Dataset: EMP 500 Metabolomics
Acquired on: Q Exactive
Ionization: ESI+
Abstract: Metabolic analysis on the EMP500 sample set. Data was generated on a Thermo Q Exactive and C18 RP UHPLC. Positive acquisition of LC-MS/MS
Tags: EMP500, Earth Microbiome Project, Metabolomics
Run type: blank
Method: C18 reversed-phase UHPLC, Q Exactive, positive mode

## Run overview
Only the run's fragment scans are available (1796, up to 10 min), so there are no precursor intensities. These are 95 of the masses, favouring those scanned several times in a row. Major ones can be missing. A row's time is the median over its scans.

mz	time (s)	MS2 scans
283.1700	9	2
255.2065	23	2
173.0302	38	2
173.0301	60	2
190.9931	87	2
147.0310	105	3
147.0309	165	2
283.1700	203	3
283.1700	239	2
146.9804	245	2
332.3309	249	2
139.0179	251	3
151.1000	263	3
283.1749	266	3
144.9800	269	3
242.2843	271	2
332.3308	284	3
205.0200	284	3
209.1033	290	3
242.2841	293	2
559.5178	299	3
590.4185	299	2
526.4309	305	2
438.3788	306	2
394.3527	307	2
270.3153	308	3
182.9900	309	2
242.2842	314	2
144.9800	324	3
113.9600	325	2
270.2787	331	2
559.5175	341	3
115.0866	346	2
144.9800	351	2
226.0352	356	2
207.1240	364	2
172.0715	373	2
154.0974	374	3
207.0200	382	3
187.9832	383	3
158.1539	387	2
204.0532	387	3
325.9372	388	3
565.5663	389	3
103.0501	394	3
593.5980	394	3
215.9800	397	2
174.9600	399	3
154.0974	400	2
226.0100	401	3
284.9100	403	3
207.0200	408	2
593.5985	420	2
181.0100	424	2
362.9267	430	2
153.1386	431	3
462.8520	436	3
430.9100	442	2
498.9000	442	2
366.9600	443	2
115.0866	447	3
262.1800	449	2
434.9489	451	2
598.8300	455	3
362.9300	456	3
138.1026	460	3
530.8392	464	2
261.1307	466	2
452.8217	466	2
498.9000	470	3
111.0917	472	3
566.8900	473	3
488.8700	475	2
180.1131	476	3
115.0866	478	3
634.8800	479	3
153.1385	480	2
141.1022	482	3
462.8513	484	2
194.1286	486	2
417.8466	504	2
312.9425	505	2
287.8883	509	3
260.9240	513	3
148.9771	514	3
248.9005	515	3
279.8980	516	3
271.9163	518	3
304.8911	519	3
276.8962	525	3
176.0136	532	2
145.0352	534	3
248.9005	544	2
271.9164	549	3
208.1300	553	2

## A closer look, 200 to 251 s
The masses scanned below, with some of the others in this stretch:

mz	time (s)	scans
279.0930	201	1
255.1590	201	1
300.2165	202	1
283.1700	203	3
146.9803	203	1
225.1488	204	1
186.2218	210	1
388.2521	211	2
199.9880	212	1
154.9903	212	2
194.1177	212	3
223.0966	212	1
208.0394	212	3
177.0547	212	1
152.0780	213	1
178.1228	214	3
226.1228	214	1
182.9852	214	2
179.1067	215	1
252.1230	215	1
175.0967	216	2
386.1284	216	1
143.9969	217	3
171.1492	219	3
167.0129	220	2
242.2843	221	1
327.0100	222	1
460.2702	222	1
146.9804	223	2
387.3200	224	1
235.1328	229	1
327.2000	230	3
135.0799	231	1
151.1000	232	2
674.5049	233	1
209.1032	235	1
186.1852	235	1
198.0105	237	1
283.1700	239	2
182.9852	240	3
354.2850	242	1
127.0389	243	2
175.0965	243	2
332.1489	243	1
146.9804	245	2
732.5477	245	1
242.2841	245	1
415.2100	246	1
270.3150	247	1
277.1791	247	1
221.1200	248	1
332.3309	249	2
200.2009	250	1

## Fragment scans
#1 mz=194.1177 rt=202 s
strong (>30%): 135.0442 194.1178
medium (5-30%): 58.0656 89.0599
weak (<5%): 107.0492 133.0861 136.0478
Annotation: Likely formula C11H16NO2 ([M]+, ion C11H16NO2+). Confidence 0.88.
Structure candidates for C11H16NO2 [M]+, most likely first: (4-carboxyphenyl)methyl-trimethylazanium, C[N+](C)(C)Cc1ccc(C(=O)O)cc1 (0.57); (3-carboxyphenyl)methyl-trimethylazanium, C[N+](C)(C)Cc1cccc(C(=O)O)c1 (0.06); other (0.37)
Annotated peaks: 194.1178 C11H16NO2+ precursor; 135.0442 C8H7O2+ loss of C3H9N; 107.0492 C7H7O+ loss of C4H9NO; 58.0656 C3H8N+ loss of C8H8O2

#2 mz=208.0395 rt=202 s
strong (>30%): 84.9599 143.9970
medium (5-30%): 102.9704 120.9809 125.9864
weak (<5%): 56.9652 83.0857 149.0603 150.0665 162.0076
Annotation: Probably not a sample metabolite as such: calcium adduct ion, CaC7H10N3O2+. Confidence 0.80.

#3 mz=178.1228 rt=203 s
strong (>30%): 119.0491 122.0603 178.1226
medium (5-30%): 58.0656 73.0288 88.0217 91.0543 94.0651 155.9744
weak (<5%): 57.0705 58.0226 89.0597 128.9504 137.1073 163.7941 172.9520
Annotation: Likely formula C11H15NO ([M+H]+, ion C11H16NO+). This scan alone may not settle the call. Confidence 0.88.
Annotated peaks: 178.1226 C11H16NO+ precursor; 122.0603 C7H8NO+ loss of C4H8; 119.0491 C8H7O+ loss of C3H9N; 94.0651 C6H8N+ loss of C5H8O; 91.0543 C7H7+ loss of C4H9NO; 58.0656 C3H8N+ loss of C8H8O; 57.0705 C4H9+ loss of C7H7NO

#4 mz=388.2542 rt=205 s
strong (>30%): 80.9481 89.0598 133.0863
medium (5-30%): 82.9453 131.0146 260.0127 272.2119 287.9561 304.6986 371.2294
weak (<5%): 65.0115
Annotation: Likely Octaethylene glycol, OCCOCCOCCOCCOCCOCCOCCOCCO or a close isomer (C16H34O9, [M+NH4]+). Confidence 0.81. Class: Organooxygen compounds.
Structure candidates for C16H34O9 [M+NH4]+, most likely first: Octaethylene glycol, OCCOCCOCCOCCOCCOCCOCCOCCO (0.32); other (0.68)
Annotated peaks: 371.2294 C16H35O9+ loss of NH3; 133.0863 C6H13O3+; 89.0598 C4H9O2+

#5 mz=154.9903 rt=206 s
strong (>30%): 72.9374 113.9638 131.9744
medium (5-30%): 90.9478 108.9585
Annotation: Likely inorganic or metal-containing ion. Confidence 0.80.

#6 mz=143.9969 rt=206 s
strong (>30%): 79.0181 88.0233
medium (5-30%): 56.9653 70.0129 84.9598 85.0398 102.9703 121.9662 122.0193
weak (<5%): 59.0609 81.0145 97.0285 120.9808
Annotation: Low-mass fragments fit 79.0181 C5H3O+.

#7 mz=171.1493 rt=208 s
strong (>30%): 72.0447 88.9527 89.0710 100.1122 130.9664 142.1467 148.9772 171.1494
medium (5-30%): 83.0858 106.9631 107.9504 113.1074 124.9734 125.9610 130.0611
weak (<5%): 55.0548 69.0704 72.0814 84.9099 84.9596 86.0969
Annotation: Likely formula C9H18N2O ([M+H]+, ion C9H19N2O+). Confidence 0.90.
Structure candidates for C9H18N2O [M+H]+, most likely first: 3-Cyclohexyl-1,1-dimethylurea, CN(C)C(=O)NC1CCCCC1 (0.33); 1-Cyclohexyl-3-ethylurea, CCNC(=O)NC1CCCCC1 (0.04); other (0.63)
Annotated peaks: 171.1494 C9H19N2O+ precursor; 113.1074 C6H13N2+ loss of C3H6O; 100.1122 C6H14N+ loss of C3H5NO; 89.0710 C3H9N2O+ loss of C6H10; 83.0858 C6H11+ loss of C3H8N2O; 72.0447 C3H6NO+ loss of C6H13N; 55.0548 C4H7+ loss of C5H12N2O

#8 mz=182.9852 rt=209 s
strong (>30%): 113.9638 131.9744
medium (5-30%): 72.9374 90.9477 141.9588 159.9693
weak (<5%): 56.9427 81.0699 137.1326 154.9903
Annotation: Likely inorganic or metal-containing ion. Confidence 0.80.

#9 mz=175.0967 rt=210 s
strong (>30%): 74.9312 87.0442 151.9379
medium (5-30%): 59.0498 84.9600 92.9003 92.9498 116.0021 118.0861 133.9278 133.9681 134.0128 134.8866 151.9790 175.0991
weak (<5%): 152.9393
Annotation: The ion is C8H15O4+. This scan alone may not settle the call. Some main peaks are unassigned, so the spectrum may be mixed.

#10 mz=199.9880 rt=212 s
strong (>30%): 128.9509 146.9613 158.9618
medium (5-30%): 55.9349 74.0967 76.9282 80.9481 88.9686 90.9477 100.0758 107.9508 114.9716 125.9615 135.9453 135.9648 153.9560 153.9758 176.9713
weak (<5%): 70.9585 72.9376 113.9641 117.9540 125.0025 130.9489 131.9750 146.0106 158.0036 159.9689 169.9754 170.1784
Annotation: Likely inorganic or metal-containing ion. Confidence 0.80.

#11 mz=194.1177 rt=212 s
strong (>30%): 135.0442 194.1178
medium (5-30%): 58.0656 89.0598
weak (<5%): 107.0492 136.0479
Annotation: Likely formula C11H16NO2 ([M]+, ion C11H16NO2+). Confidence 0.88.
Structure candidates for C11H16NO2 [M]+, most likely first: (4-carboxyphenyl)methyl-trimethylazanium, C[N+](C)(C)Cc1ccc(C(=O)O)cc1 (0.57); (3-carboxyphenyl)methyl-trimethylazanium, C[N+](C)(C)Cc1cccc(C(=O)O)c1 (0.06); other (0.37)
Annotated peaks: 194.1178 C11H16NO2+ precursor; 135.0442 C8H7O2+ loss of C3H9N; 107.0492 C7H7O+ loss of C4H9NO; 58.0656 C3H8N+ loss of C8H8O2

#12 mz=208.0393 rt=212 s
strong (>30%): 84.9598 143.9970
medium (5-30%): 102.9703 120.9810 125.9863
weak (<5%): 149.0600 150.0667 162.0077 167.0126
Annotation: Probably not a sample metabolite as such: calcium adduct ion, CaC7H10N3O2+. Confidence 0.80.

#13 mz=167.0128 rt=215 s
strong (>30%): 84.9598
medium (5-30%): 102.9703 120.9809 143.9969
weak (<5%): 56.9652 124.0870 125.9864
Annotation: Likely inorganic or metal-containing ion. Confidence 0.80.

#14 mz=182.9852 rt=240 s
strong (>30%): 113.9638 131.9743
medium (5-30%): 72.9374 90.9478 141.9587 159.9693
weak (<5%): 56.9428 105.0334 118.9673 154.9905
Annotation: Likely inorganic or metal-containing ion. Confidence 0.80.

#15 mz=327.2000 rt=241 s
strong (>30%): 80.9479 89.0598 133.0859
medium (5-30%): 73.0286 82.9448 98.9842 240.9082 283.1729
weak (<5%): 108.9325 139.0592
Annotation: [M+H]+ of C14H30O8, probably heptaethylene glycol, OCCOCCOCCOCCOCCOCCOCCO. Confidence 0.71. Class: Organooxygen compounds.
Structure candidates for C14H30O8 [M+H]+, most likely first: heptaethylene glycol, OCCOCCOCCOCCOCCOCCOCCO (0.71); other (0.29)
Annotated peaks: 133.0859 C6H13O3+ (piece *CCOCCOCCO); 89.0598 C4H9O2+ (piece *CCOCCO); 73.0286 C3H5O2+

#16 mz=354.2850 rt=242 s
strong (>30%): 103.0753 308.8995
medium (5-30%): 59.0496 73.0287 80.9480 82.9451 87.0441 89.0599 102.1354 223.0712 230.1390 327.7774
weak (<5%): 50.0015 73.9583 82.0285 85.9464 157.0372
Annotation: Likely formula C17H36O6 ([M+NH4]+, ion C17H40NO6+). Confidence 0.81. Class: Organooxygen compounds.
Structure candidates for C17H36O6 [M+NH4]+, most likely first: CCCCCCOCCOCCOCCOCCOCCOC (0.15); other (0.85)
Annotated peaks: 103.0753 C5H11O2+; 89.0599 C4H9O2+; 87.0441 C4H7O2+; 73.0287 C3H5O2+; 59.0496 C3H7O+

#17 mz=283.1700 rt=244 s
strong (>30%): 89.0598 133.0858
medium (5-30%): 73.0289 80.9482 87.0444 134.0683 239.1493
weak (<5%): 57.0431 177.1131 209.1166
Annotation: Low-mass fragments fit 89.0598 C4H9O2+, 87.0444 C4H7O2+, 73.0289 C3H5O2+. Commonly read as 89.0598 (polyethylene glycol unit), though other structures fit.

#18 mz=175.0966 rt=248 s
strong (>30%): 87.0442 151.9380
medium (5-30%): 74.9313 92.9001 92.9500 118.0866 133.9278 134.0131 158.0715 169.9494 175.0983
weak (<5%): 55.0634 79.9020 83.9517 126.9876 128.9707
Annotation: Best ion formula, uncertain: C8H15O4+. May be an in-source fragment.

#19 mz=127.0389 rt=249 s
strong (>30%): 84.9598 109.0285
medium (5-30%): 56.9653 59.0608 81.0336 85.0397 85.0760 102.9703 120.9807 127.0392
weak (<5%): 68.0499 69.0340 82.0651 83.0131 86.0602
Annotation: Best ion formula, uncertain: C6H7O3+. Some main peaks are unassigned, so the spectrum may be mixed.

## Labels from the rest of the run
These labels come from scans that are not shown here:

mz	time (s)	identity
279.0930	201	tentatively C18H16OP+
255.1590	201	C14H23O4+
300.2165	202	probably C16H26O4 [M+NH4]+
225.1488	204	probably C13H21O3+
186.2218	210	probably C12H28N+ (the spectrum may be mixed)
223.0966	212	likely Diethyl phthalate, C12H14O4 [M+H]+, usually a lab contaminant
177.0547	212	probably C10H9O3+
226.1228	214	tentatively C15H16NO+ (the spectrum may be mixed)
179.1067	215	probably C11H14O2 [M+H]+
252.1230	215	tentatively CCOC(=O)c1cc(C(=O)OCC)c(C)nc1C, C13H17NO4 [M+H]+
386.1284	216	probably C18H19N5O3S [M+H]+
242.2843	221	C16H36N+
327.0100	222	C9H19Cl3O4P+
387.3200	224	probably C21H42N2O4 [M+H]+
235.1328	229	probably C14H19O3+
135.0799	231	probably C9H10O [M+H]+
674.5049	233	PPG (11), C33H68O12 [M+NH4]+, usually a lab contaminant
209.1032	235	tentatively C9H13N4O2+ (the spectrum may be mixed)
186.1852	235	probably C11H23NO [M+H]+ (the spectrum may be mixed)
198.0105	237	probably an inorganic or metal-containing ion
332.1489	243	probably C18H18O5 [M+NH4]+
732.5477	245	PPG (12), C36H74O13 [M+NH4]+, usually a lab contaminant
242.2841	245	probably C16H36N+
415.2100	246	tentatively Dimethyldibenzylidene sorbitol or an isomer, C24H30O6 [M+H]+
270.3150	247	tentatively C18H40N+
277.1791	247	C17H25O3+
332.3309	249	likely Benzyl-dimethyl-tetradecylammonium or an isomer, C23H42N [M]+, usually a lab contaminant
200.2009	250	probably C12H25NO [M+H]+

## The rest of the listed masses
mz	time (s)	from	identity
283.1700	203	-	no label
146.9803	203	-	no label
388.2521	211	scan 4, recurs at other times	likely Octaethylene glycol or an isomer, C16H34O9 [M+NH4]+, usually a lab contaminant (perhaps background, or a peak's tail)
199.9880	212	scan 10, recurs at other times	probably an inorganic or metal-containing ion (perhaps background, or a peak's tail)
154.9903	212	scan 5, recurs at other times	probably an inorganic or metal-containing ion (perhaps background, or a peak's tail)
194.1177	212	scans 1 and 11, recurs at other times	probably C11H16NO2 [M]+ (perhaps background, or a peak's tail)
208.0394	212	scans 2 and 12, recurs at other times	probably a calcium adduct ion (perhaps background, or a peak's tail)
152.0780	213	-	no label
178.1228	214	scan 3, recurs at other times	probably C11H15NO [M+H]+ (perhaps background, or a peak's tail)
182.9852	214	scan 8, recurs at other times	probably an inorganic or metal-containing ion (perhaps background, or a peak's tail)
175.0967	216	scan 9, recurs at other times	probably C8H15O4+ (the spectrum may be mixed) (perhaps background, or a peak's tail)
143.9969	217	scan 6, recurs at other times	no label (perhaps background, or a peak's tail)
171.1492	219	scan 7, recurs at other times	probably C9H18N2O [M+H]+ (perhaps background, or a peak's tail)
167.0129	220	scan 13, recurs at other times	probably an inorganic or metal-containing ion (perhaps background, or a peak's tail)
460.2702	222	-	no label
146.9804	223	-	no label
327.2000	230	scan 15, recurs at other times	likely heptaethylene glycol, C14H30O8 [M+H]+, usually a lab contaminant (perhaps background, or a peak's tail)
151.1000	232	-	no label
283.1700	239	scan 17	no label
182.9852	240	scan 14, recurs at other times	probably an inorganic or metal-containing ion (perhaps background, or a peak's tail)
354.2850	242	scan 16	probably C17H36O6 [M+NH4]+
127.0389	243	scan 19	tentatively C6H7O3+ (the spectrum may be mixed)
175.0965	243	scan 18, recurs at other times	tentatively C8H15O4+ (perhaps background, or a peak's tail)
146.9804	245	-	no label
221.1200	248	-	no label